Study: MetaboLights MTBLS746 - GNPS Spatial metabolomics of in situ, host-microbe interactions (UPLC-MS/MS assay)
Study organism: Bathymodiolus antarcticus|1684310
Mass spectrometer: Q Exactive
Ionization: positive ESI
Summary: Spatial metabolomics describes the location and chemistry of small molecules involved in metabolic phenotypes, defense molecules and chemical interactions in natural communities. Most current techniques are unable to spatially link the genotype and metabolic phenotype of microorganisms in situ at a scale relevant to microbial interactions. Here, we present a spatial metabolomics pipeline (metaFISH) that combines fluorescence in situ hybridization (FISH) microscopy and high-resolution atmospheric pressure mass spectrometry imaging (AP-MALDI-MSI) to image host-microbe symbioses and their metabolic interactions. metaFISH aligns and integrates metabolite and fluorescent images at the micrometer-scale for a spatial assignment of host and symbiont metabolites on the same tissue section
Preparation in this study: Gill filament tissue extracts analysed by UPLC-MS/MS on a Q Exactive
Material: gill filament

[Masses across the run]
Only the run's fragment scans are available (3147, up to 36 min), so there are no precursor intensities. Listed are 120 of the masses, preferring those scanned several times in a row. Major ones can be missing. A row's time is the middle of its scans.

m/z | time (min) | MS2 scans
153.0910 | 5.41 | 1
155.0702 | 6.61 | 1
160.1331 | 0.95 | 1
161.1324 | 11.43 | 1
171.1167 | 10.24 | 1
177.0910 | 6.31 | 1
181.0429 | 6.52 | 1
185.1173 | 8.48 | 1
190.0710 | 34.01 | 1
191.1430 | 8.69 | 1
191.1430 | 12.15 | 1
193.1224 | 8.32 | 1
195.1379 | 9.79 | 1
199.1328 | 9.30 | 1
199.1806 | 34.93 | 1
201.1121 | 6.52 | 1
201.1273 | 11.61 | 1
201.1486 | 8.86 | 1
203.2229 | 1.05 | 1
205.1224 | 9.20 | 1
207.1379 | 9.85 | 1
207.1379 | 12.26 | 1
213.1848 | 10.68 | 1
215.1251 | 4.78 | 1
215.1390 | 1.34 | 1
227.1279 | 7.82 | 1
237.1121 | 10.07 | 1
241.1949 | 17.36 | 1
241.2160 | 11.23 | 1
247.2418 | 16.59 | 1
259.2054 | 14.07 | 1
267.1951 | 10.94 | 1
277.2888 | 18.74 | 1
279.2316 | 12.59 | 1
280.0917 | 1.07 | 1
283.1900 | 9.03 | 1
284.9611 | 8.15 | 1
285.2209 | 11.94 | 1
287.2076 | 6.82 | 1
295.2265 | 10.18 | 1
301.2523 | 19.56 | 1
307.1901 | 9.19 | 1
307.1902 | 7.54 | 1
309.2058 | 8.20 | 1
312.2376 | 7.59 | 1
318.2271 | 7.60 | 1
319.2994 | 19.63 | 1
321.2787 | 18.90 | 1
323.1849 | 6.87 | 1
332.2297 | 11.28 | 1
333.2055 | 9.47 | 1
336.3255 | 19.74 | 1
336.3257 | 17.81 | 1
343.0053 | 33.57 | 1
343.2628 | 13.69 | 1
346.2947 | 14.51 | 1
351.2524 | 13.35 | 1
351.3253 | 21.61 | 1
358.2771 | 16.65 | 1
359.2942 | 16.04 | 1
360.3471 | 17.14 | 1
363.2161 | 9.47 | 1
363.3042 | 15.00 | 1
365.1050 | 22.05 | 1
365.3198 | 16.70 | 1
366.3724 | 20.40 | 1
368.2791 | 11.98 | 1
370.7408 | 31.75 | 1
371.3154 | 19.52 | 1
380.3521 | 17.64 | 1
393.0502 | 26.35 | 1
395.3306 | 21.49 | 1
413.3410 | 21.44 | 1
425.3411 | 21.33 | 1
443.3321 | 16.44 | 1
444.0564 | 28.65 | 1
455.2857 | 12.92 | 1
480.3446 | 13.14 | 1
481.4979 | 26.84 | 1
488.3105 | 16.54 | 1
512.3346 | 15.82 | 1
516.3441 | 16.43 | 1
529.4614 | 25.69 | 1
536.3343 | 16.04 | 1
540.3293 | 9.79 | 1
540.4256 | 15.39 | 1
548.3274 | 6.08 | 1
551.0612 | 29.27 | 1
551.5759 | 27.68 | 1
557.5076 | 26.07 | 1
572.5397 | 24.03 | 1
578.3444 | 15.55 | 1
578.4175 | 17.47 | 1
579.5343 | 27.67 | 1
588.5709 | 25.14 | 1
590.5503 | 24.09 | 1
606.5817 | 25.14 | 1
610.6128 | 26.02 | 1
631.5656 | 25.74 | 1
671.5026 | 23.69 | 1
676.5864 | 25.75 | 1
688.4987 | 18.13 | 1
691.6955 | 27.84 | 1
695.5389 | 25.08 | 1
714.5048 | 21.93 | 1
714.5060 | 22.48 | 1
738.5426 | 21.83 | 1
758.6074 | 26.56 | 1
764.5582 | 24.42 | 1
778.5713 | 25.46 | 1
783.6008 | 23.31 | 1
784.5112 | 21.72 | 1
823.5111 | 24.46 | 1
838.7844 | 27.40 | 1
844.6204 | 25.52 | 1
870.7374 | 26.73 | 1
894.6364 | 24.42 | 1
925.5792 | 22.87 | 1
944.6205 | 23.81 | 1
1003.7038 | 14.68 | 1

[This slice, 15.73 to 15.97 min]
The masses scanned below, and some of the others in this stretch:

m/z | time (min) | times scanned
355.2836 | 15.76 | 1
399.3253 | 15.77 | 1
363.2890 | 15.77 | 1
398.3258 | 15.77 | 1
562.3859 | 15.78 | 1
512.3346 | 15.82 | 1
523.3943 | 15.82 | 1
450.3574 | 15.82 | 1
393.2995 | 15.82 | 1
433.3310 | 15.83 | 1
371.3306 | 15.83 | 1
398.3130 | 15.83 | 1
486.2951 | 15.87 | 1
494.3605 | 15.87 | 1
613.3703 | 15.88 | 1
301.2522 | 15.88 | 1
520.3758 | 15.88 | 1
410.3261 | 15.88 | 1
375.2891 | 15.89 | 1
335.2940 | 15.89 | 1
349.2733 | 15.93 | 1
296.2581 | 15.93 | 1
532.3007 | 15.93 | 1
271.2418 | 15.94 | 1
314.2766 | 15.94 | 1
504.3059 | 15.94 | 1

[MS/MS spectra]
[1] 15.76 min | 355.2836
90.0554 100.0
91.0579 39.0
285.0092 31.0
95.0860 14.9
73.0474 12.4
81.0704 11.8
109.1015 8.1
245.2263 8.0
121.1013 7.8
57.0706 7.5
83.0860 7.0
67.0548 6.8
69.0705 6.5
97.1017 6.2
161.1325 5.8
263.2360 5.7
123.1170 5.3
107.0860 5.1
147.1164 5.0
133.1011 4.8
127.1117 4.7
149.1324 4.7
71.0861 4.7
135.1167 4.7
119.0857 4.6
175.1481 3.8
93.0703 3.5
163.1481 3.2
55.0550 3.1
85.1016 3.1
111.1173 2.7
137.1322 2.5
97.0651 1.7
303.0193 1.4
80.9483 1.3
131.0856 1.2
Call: Composition C21H39O4+; not identified further. Much of the strong signal is not assigned to this ion.

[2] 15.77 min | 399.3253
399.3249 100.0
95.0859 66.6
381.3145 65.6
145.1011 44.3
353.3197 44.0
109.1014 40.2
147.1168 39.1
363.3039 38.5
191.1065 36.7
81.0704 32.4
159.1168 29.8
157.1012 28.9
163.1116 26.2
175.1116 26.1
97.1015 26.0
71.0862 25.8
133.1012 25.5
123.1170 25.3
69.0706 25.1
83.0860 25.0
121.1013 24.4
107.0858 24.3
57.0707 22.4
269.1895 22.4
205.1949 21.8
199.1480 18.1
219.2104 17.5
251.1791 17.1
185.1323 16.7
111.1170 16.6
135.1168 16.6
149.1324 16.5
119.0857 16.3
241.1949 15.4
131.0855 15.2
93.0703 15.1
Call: Composition C27H43O2+; not identified further.
Peak formulas, by exact mass:
- m/z 57.0707 C4H9+
- m/z 69.0706 C5H9+
- m/z 71.0862 C5H11+
- m/z 81.0704 C6H9+
- m/z 83.0860 C6H11+
- m/z 93.0703 C7H9+
- m/z 95.0859 C7H11+
- m/z 97.1015 C7H13+
- m/z 107.0858 C8H11+
- m/z 109.1014 C8H13+
- m/z 111.1170 C8H15+
- m/z 119.0857 C9H11+
- m/z 123.1170 C9H15+
- m/z 131.0855 C10H11+
- m/z 133.1012 C10H13+
- m/z 135.1168 C10H15+
- m/z 145.1011 C11H13+
- m/z 147.1168 C11H15+
- m/z 149.1324 C11H17+
- m/z 157.1012 C12H13+
- m/z 159.1168 C12H15+
- m/z 163.1116 C11H15O+
- m/z 175.1116 C12H15O+
- m/z 185.1323 C14H17+
- m/z 191.1065 C12H15O2+
- m/z 199.1480 C15H19+
- m/z 205.1949 C15H25+
- m/z 219.2104 C16H27+
- m/z 241.1949 C18H25+
- m/z 399.3249 C27H43O2+ (precursor)
Possible structures (probability):
- CC(C)CCCC(C)C1CCC2C3CC(O)C4(O)CC(O)CC(=O)C4(C)C3CCC12C as [M+H-2H2O]+, p=4%
- CC(C)CCCC(C)C1CCC2C3C(=O)C4OC45CC(O)CCC5(C)C3CCC12C as [M+H-H2O]+, p=4%
- 1alpha,25-Dihydroxy-previtamin D3, CC1=C(C=CC2=CCCC3(C)C2CCC3C(C)CCCC(C)(C)O)CC(O)CC1O as [M+H-H2O]+, p=3%
- something else, p=89%

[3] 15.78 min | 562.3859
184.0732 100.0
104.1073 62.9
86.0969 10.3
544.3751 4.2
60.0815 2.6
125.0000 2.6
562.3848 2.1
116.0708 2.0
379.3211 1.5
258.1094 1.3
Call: LPC 21:2, C29H56NO7P, [M+H]+; lysophosphatidylcholine by its class-specific fragments.
Peak formulas, by exact mass:
- m/z 86.0969 C5H12N+
- m/z 104.1073 C5H14NO+
- m/z 184.0732 C5H15NO4P+
- m/z 562.3848 C29H57NO7P+ (precursor)

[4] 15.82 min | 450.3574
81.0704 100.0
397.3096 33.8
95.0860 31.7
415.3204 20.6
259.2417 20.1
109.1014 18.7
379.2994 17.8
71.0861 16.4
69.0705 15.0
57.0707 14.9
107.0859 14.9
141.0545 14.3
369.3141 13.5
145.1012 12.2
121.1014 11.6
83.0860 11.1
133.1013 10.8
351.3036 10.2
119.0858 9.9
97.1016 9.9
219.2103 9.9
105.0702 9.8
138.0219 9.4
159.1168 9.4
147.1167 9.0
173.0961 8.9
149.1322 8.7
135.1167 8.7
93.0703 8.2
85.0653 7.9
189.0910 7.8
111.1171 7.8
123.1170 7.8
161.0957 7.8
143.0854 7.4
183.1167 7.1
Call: Likely formula C27H44O4 ([M+NH4]+, ion C27H48NO4+).
Peak formulas, by exact mass:
- m/z 57.0707 C4H9+
- m/z 69.0705 C5H9+
- m/z 71.0861 C5H11+
- m/z 81.0704 C6H9+
- m/z 83.0860 C6H11+
- m/z 85.0653 C5H9O+
- m/z 93.0703 C7H9+
- m/z 95.0860 C7H11+
- m/z 97.1016 C7H13+
- m/z 105.0702 C8H9+
- m/z 107.0859 C8H11+
- m/z 109.1014 C8H13+
- m/z 111.1171 C8H15+
- m/z 119.0858 C9H11+
- m/z 123.1170 C9H15+
- m/z 133.1013 C10H13+
- m/z 135.1167 C10H15+
- m/z 141.0545 C7H9O3+
- m/z 143.0854 C11H11+
- m/z 145.1012 C11H13+
- m/z 147.1167 C11H15+
- m/z 149.1322 C11H17+
- m/z 159.1168 C12H15+
- m/z 161.0957 C11H13O+
- m/z 173.0961 C12H13O+
- m/z 183.1167 C14H15+
- m/z 189.0910 C12H13O2+
- m/z 219.2103 C16H27+
- m/z 379.2994 C27H39O+
- m/z 415.3204 C27H43O3+ (H2O + NH3 lost)
Possible structures for C27H44O4 [M+NH4]+ (probability):
- Calcitetrol, C=C1C(=CC=C2CCCC3(C)C2CCC3C(C)CCC(O)C(C)(C)O)CC(O)CC1O, p=18%
- CC(C)CCCC(C)C1CCC2C3C4OCC5(CCC(O)CC5(O)C4=O)C3CCC12C, p=5%
- CC(C)CCCC(C)C1CCC2C3=CC(O)C45CC(O)CCC4(C)C3(CCC21C)OO5, p=4%
- CC(C)CCCC(C)C1CCC2C3CC(O)C45OC4OC(=O)CCC5(C)C3CCC12C, p=4%
- something else, p=69%

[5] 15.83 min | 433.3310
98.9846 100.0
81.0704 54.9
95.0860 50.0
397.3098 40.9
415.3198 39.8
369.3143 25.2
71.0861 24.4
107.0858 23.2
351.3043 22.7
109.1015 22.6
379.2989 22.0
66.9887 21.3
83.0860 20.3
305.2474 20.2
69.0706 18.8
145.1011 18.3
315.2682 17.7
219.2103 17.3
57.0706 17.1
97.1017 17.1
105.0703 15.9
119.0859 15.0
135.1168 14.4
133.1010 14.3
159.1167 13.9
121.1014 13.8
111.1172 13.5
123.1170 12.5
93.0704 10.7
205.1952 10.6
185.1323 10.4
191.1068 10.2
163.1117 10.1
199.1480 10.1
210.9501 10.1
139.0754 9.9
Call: Elutes with scan 4, and the two masses fit one molecule, C27H44O4, as [M+NH4]+ there and [M+H]+ here. That would make the ion C27H45O4+.
Peak formulas, by exact mass:
- m/z 57.0706 C4H9+
- m/z 69.0706 C5H9+
- m/z 71.0861 C5H11+
- m/z 81.0704 C6H9+
- m/z 83.0860 C6H11+
- m/z 93.0704 C7H9+
- m/z 95.0860 C7H11+
- m/z 97.1017 C7H13+
- m/z 105.0703 C8H9+
- m/z 107.0858 C8H11+
- m/z 109.1015 C8H13+
- m/z 111.1172 C8H15+
- m/z 119.0859 C9H11+
- m/z 123.1170 C9H15+
- m/z 133.1010 C10H13+
- m/z 135.1168 C10H15+
- m/z 139.0754 C8H11O2+
- m/z 145.1011 C11H13+
- m/z 159.1167 C12H15+
- m/z 163.1117 C11H15O+
- m/z 185.1323 C14H17+
- m/z 191.1068 C12H15O2+
- m/z 199.1480 C15H19+
- m/z 205.1952 C15H25+
- m/z 219.2103 C16H27+
- m/z 305.2474 C20H33O2+
- m/z 315.2682 C22H35O+

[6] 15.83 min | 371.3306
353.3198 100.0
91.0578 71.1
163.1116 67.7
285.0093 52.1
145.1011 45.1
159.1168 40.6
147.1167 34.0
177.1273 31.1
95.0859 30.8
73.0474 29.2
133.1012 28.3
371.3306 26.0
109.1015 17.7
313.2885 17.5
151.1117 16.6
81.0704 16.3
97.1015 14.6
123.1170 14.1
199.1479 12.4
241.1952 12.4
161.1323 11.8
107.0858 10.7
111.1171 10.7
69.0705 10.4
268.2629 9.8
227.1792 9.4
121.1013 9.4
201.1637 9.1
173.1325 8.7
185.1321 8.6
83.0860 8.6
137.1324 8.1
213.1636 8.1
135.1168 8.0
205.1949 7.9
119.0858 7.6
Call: Composition C26H43O+; not identified further.
Peak formulas, by exact mass:
- m/z 69.0705 C5H9+
- m/z 81.0704 C6H9+
- m/z 83.0860 C6H11+
- m/z 95.0859 C7H11+
- m/z 97.1015 C7H13+
- m/z 107.0858 C8H11+
- m/z 109.1015 C8H13+
- m/z 111.1171 C8H15+
- m/z 119.0858 C9H11+
- m/z 123.1170 C9H15+
- m/z 133.1012 C10H13+
- m/z 135.1168 C10H15+
- m/z 137.1324 C10H17+
- m/z 145.1011 C11H13+
- m/z 147.1167 C11H15+
- m/z 151.1117 C10H15O+
- m/z 159.1168 C12H15+
- m/z 161.1323 C12H17+
- m/z 163.1116 C11H15O+
- m/z 173.1325 C13H17+
- m/z 177.1273 C12H17O+
- m/z 185.1321 C14H17+
- m/z 199.1479 C15H19+
- m/z 201.1637 C15H21+
- m/z 205.1949 C15H25+
- m/z 213.1636 C16H21+
- m/z 227.1792 C17H23+
- m/z 241.1952 C18H25+
- m/z 371.3306 C26H43O+ (precursor)

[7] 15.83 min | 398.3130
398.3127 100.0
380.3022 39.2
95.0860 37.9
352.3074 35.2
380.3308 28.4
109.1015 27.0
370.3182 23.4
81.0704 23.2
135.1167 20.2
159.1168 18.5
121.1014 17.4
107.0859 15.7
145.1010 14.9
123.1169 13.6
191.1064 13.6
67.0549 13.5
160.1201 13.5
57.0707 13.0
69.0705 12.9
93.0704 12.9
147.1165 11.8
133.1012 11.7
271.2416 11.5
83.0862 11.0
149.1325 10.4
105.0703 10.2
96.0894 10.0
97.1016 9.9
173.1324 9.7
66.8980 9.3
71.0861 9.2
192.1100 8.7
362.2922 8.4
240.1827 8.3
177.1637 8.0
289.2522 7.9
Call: Precursor loses 2 H2O to 362.2922. Low-mass fragments fit 173.1324 C13H17+, 159.1168 C12H15+, 149.1325 C11H17+, 145.1010 C11H13+, 135.1167 C10H15+, 133.1012 C10H13+, 123.1169 C9H15+, 109.1015 C8H13+, 107.0859 C8H11+, 105.0703 C8H9+, 97.1016 C7H13+, 95.0860 C7H11+, 93.0704 C7H9+, 83.0862 C6H11+, 81.0704 C6H9+, 71.0861 C5H11+, 69.0705 C5H9+, 67.0549 C5H7+.

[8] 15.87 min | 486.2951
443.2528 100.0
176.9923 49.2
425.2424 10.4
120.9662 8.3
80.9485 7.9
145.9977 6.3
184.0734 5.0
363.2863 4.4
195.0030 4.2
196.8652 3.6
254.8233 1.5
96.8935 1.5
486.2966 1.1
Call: Composition C23H46NNaO6P+; not identified further.

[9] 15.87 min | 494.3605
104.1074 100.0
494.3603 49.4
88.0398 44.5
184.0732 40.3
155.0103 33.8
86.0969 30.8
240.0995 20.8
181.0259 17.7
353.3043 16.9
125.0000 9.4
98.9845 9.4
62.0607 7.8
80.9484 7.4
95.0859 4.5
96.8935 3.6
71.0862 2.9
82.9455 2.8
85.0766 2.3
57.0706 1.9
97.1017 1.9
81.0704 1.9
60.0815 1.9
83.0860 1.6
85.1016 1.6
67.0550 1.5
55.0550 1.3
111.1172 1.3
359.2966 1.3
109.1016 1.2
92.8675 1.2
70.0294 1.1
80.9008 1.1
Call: A weak lead: LPC O-17:1, C25H52NO6P, [M+H]+.
Peak formulas, by exact mass:
- m/z 62.0607 C2H8NO+
- m/z 86.0969 C5H12N+
- m/z 88.0398 C3H6NO2+
- m/z 95.0859 C7H11+
- m/z 98.9845 H4O4P+
- m/z 104.1074 C5H14NO+
- m/z 125.0000 C2H6O4P+
- m/z 155.0103 C3H8O5P+
- m/z 181.0259 C5H10O5P+
- m/z 184.0732 C5H15NO4P+
- m/z 240.0995 C8H19NO5P+
- m/z 494.3603 C25H53NO6P+ (precursor)

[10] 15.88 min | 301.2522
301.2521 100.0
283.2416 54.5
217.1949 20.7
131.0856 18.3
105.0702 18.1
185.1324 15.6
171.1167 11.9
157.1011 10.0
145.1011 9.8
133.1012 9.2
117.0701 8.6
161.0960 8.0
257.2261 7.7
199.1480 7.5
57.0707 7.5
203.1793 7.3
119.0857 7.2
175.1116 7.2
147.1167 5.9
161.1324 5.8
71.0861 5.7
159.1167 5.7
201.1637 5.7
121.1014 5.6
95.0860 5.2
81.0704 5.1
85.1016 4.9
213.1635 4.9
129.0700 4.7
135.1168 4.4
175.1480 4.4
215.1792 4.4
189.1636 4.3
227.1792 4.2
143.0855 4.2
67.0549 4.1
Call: Composition C21H33O+; not identified further.
Peak formulas, by exact mass:
- m/z 57.0707 C4H9+
- m/z 67.0549 C5H7+
- m/z 71.0861 C5H11+
- m/z 81.0704 C6H9+
- m/z 85.1016 C6H13+
- m/z 95.0860 C7H11+
- m/z 105.0702 C8H9+
- m/z 117.0701 C9H9+
- m/z 119.0857 C9H11+
- m/z 129.0700 C10H9+
- m/z 131.0856 C10H11+
- m/z 133.1012 C10H13+
- m/z 135.1168 C10H15+
- m/z 143.0855 C11H11+
- m/z 145.1011 C11H13+
- m/z 147.1167 C11H15+
- m/z 157.1011 C12H13+
- m/z 159.1167 C12H15+
- m/z 161.0960 C11H13O+
- m/z 161.1324 C12H17+
- m/z 171.1167 C13H15+
- m/z 175.1116 C12H15O+
- m/z 175.1480 C13H19+
- m/z 185.1324 C14H17+
- m/z 189.1636 C14H21+
- m/z 199.1480 C15H19+
- m/z 201.1637 C15H21+
- m/z 203.1793 C15H23+ (C6H10O lost)
- m/z 213.1635 C16H21+ (C5H12O lost)
- m/z 215.1792 C16H23+ (C5H10O lost)
- m/z 217.1949 C16H25+ (C5H8O lost)
- m/z 227.1792 C17H23+ (C4H10O lost)
- m/z 257.2261 C19H29+ (C2H4O lost)
- m/z 301.2521 C21H33O+ (precursor)

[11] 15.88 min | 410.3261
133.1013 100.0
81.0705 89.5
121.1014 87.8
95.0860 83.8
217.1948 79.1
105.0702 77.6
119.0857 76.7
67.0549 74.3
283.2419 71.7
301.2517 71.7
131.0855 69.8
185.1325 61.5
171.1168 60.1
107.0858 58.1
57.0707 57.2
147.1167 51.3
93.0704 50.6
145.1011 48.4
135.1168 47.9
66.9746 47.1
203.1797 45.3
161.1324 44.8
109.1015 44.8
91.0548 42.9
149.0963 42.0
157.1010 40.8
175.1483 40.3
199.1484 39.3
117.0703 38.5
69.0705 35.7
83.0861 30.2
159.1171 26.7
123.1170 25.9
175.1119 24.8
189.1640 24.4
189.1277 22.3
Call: A weak lead: MG 21:4, C24H40O4, [M+NH4]+.
Peak formulas, by exact mass:
- m/z 57.0707 C4H9+
- m/z 67.0549 C5H7+
- m/z 69.0705 C5H9+
- m/z 81.0705 C6H9+
- m/z 83.0861 C6H11+
- m/z 91.0548 C7H7+
- m/z 93.0704 C7H9+
- m/z 95.0860 C7H11+
- m/z 105.0702 C8H9+
- m/z 107.0858 C8H11+
- m/z 109.1015 C8H13+
- m/z 117.0703 C9H9+
- m/z 119.0857 C9H11+
- m/z 123.1170 C9H15+
- m/z 131.0855 C10H11+
- m/z 133.1013 C10H13+
- m/z 135.1168 C10H15+
- m/z 145.1011 C11H13+
- m/z 147.1167 C11H15+
- m/z 149.0963 C10H13O+
- m/z 157.1010 C12H13+
- m/z 159.1171 C12H15+
- m/z 161.1324 C12H17+
- m/z 171.1168 C13H15+
- m/z 175.1119 C12H15O+
- m/z 175.1483 C13H19+
- m/z 185.1325 C14H17+
- m/z 189.1277 C13H17O+
- m/z 189.1640 C14H21+
- m/z 199.1484 C15H19+
- m/z 203.1797 C15H23+
- m/z 217.1948 C16H25+
- m/z 283.2419 C21H31+

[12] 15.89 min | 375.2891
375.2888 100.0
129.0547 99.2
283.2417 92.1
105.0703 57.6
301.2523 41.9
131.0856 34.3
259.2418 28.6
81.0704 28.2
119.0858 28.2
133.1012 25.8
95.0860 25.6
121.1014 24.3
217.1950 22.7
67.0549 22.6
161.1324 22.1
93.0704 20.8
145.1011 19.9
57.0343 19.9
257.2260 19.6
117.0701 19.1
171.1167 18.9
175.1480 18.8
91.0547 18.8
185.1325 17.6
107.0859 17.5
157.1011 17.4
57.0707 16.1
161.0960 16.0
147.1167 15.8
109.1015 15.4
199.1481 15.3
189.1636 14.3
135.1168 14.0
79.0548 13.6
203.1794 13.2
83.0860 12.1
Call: Appears at about the same time as scan 11, and together they fit one molecule, C24H40O4, as [M+NH4]+ there and [M+H-H2O]+ here. Probably MG 21:4, C24H40O4, as [M+H-H2O]+.
Peak formulas, by exact mass:
- m/z 57.0343 C3H5O+
- m/z 57.0707 C4H9+
- m/z 67.0549 C5H7+
- m/z 79.0548 C6H7+
- m/z 81.0704 C6H9+
- m/z 83.0860 C6H11+
- m/z 91.0547 C7H7+
- m/z 93.0704 C7H9+
- m/z 95.0860 C7H11+
- m/z 105.0703 C8H9+
- m/z 107.0859 C8H11+
- m/z 109.1015 C8H13+
- m/z 117.0701 C9H9+
- m/z 119.0858 C9H11+
- m/z 129.0547 C6H9O3+
- m/z 131.0856 C10H11+
- m/z 133.1012 C10H13+
- m/z 135.1168 C10H15+
- m/z 145.1011 C11H13+
- m/z 147.1167 C11H15+
- m/z 157.1011 C12H13+
- m/z 161.0960 C11H13O+
- m/z 161.1324 C12H17+
- m/z 171.1167 C13H15+
- m/z 175.1480 C13H19+
- m/z 185.1325 C14H17+
- m/z 189.1636 C14H21+
- m/z 199.1481 C15H19+
- m/z 203.1794 C15H23+
- m/z 217.1950 C16H25+
- m/z 259.2418 C19H31+
- m/z 375.2888 C24H39O3+ (precursor)

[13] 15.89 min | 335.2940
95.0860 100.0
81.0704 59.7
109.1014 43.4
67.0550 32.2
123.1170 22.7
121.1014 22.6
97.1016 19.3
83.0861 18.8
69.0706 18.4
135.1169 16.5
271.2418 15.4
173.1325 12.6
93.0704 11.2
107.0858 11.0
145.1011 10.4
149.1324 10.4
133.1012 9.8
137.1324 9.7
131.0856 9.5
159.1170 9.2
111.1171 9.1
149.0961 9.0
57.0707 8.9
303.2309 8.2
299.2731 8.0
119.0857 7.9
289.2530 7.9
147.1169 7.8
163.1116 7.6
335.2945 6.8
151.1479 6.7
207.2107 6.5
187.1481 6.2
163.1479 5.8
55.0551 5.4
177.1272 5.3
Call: Composition C22H39O2+; not identified further.
Peak formulas, by exact mass:
- m/z 55.0551 C4H7+
- m/z 57.0707 C4H9+
- m/z 67.0550 C5H7+
- m/z 69.0706 C5H9+
- m/z 81.0704 C6H9+
- m/z 83.0861 C6H11+
- m/z 93.0704 C7H9+
- m/z 95.0860 C7H11+
- m/z 97.1016 C7H13+
- m/z 107.0858 C8H11+
- m/z 109.1014 C8H13+
- m/z 111.1171 C8H15+
- m/z 119.0857 C9H11+
- m/z 123.1170 C9H15+
- m/z 131.0856 C10H11+
- m/z 133.1012 C10H13+
- m/z 135.1169 C10H15+
- m/z 137.1324 C10H17+
- m/z 145.1011 C11H13+
- m/z 147.1169 C11H15+
- m/z 149.0961 C10H13O+
- m/z 149.1324 C11H17+
- m/z 151.1479 C11H19+
- m/z 159.1170 C12H15+
- m/z 163.1116 C11H15O+
- m/z 163.1479 C12H19+
- m/z 173.1325 C13H17+
- m/z 177.1272 C12H17O+
- m/z 207.2107 C15H27+
- m/z 271.2418 C20H31+
- m/z 289.2530 C20H33O+ (C2H6O lost)
- m/z 299.2731 C22H35+ (2 H2O lost)
- m/z 335.2945 C22H39O2+ (precursor)

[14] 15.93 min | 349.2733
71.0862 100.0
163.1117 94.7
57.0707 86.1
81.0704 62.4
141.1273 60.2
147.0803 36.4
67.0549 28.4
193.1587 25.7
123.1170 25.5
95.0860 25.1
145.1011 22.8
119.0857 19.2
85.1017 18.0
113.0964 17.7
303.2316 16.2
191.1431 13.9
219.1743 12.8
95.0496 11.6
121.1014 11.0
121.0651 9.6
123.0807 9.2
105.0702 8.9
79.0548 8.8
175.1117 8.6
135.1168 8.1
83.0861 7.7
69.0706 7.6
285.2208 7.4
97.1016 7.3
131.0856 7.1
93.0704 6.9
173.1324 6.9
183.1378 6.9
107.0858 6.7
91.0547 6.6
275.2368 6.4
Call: Composition C22H37O3+; not identified further.
Peak formulas, by exact mass:
- m/z 57.0707 C4H9+
- m/z 67.0549 C5H7+
- m/z 69.0706 C5H9+
- m/z 71.0862 C5H11+
- m/z 79.0548 C6H7+
- m/z 81.0704 C6H9+
- m/z 83.0861 C6H11+
- m/z 85.1017 C6H13+
- m/z 91.0547 C7H7+
- m/z 93.0704 C7H9+
- m/z 95.0496 C6H7O+
- m/z 95.0860 C7H11+
- m/z 97.1016 C7H13+
- m/z 105.0702 C8H9+
- m/z 107.0858 C8H11+
- m/z 113.0964 C7H13O+
- m/z 119.0857 C9H11+
- m/z 121.0651 C8H9O+
- m/z 123.0807 C8H11O+
- m/z 123.1170 C9H15+
- m/z 131.0856 C10H11+
- m/z 135.1168 C10H15+
- m/z 141.1273 C9H17O+
- m/z 145.1011 C11H13+
- m/z 147.0803 C10H11O+
- m/z 163.1117 C11H15O+
- m/z 173.1324 C13H17+
- m/z 175.1117 C12H15O+
- m/z 183.1378 C11H19O2+
- m/z 191.1431 C13H19O+
- m/z 193.1587 C13H21O+
- m/z 219.1743 C15H23O+
- m/z 275.2368 C19H31O+ (C3H6O2 lost)

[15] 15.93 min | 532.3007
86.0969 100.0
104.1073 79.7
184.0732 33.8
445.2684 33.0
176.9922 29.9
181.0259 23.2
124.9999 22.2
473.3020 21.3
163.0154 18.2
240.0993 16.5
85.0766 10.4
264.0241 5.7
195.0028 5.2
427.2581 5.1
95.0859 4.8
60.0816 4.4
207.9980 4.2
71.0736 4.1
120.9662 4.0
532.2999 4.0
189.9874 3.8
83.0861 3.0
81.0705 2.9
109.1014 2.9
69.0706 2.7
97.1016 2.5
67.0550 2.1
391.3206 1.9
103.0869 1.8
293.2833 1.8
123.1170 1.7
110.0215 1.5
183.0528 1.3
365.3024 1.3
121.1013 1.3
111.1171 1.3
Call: Ion formula probably C24H48NNaO8P+.
Peak formulas, by exact mass:
- m/z 60.0816 C3H10N+
- m/z 86.0969 C5H12N+
- m/z 95.0859 C7H11+
- m/z 104.1073 C5H14NO+
- m/z 176.9922 C3H7NaO5P+
- m/z 195.0028 C3H9NaO6P+
- m/z 207.9980 C3H8NNaO6P+
- m/z 264.0241 C6H12NNaO7P+
- m/z 473.3020 C23H47NaO6P+ (CHNO2 lost)
- m/z 532.2999 C24H48NNaO8P+ (precursor)

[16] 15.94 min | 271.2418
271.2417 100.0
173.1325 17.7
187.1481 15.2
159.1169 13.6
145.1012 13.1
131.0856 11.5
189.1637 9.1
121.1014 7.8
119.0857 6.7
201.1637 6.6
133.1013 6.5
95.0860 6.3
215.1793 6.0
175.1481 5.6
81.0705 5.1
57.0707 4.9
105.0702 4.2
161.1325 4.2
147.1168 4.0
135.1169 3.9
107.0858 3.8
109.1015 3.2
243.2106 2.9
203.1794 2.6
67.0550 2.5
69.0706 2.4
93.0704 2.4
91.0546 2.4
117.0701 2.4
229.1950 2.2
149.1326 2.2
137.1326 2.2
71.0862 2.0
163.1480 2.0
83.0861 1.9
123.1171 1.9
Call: Composition C20H31+; not identified further.
Peak formulas, by exact mass:
- m/z 57.0707 C4H9+
- m/z 67.0550 C5H7+
- m/z 69.0706 C5H9+
- m/z 71.0862 C5H11+
- m/z 81.0705 C6H9+
- m/z 83.0861 C6H11+
- m/z 91.0546 C7H7+
- m/z 93.0704 C7H9+
- m/z 95.0860 C7H11+
- m/z 105.0702 C8H9+
- m/z 107.0858 C8H11+
- m/z 109.1015 C8H13+
- m/z 117.0701 C9H9+
- m/z 119.0857 C9H11+
- m/z 123.1171 C9H15+
- m/z 131.0856 C10H11+
- m/z 133.1013 C10H13+
- m/z 135.1169 C10H15+
- m/z 137.1326 C10H17+
- m/z 145.1012 C11H13+
- m/z 147.1168 C11H15+
- m/z 149.1326 C11H17+
- m/z 159.1169 C12H15+
- m/z 161.1325 C12H17+
- m/z 163.1480 C12H19+
- m/z 173.1325 C13H17+ (C7H14 lost)
- m/z 175.1481 C13H19+ (C7H12 lost)
- m/z 187.1481 C14H19+ (C6H12 lost)
- m/z 189.1637 C14H21+ (C6H10 lost)
- m/z 201.1637 C15H21+ (C5H10 lost)
- m/z 203.1794 C15H23+ (C5H8 lost)
- m/z 215.1793 C16H23+ (C4H8 lost)
- m/z 229.1950 C17H25+ (C3H6 lost)
- m/z 243.2106 C18H27+ (C2H4 lost)
- m/z 271.2417 C20H31+ (precursor)

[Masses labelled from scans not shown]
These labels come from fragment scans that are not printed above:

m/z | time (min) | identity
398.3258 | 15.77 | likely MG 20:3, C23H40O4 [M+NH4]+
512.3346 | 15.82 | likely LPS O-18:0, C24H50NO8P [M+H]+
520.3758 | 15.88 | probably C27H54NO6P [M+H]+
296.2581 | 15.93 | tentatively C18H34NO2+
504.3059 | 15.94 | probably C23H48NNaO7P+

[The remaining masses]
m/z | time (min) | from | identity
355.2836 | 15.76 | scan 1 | probably C21H39O4+ (the spectrum may be mixed)
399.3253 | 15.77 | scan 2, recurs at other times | C27H43O2+ (perhaps background, or a peak's tail)
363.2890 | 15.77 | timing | probably [M+H-H2O]+ of the molecule that gives 398.3258 (likely MG 20:3)
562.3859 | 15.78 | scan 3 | LPC 21:2, C29H56NO7P [M+H]+
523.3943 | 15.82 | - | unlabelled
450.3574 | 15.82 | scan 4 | probably C27H44O4 [M+NH4]+
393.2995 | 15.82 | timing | probably [M+H]+ of the molecule that gives 375.2891 (likely MG 21:4)
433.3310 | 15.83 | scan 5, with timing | probably [M+H]+ of the molecule that gives 450.3574 (C27H44O4)
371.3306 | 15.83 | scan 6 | C26H43O+
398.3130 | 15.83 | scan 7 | unlabelled
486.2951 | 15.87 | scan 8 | probably C23H46NNaO6P+
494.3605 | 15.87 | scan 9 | tentatively LPC O-17:1, C25H52NO6P [M+H]+
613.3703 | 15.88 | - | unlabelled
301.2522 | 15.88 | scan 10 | C21H33O+
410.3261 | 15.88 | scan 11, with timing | probably [M+NH4]+ of the molecule that gives 375.2891 (likely MG 21:4)
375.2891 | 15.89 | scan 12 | likely MG 21:4, C24H40O4 [M+H-H2O]+
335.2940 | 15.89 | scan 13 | C22H39O2+
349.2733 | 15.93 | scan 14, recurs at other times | C22H37O3+ (perhaps background, or a peak's tail)
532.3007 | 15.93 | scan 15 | tentatively C24H48NNaO8P+
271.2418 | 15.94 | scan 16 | C20H31+
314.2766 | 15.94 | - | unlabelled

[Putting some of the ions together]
- At 15.77 min, 2 masses probably come from one molecule, likely MG 20:3 (C23H40O4): 398.3258 [M+NH4]+ and 363.2890 [M+H-H2O]+.
- At 15.82 min, 2 masses probably come from one molecule, C27H44O4: 450.3574 [M+NH4]+ and 433.3310 [M+H]+.
- At 15.89 min, 3 masses probably come from one molecule, likely MG 21:4 (C24H40O4): 375.2891 [M+H-H2O]+, 393.2995 [M+H]+ and 410.3261 [M+NH4]+.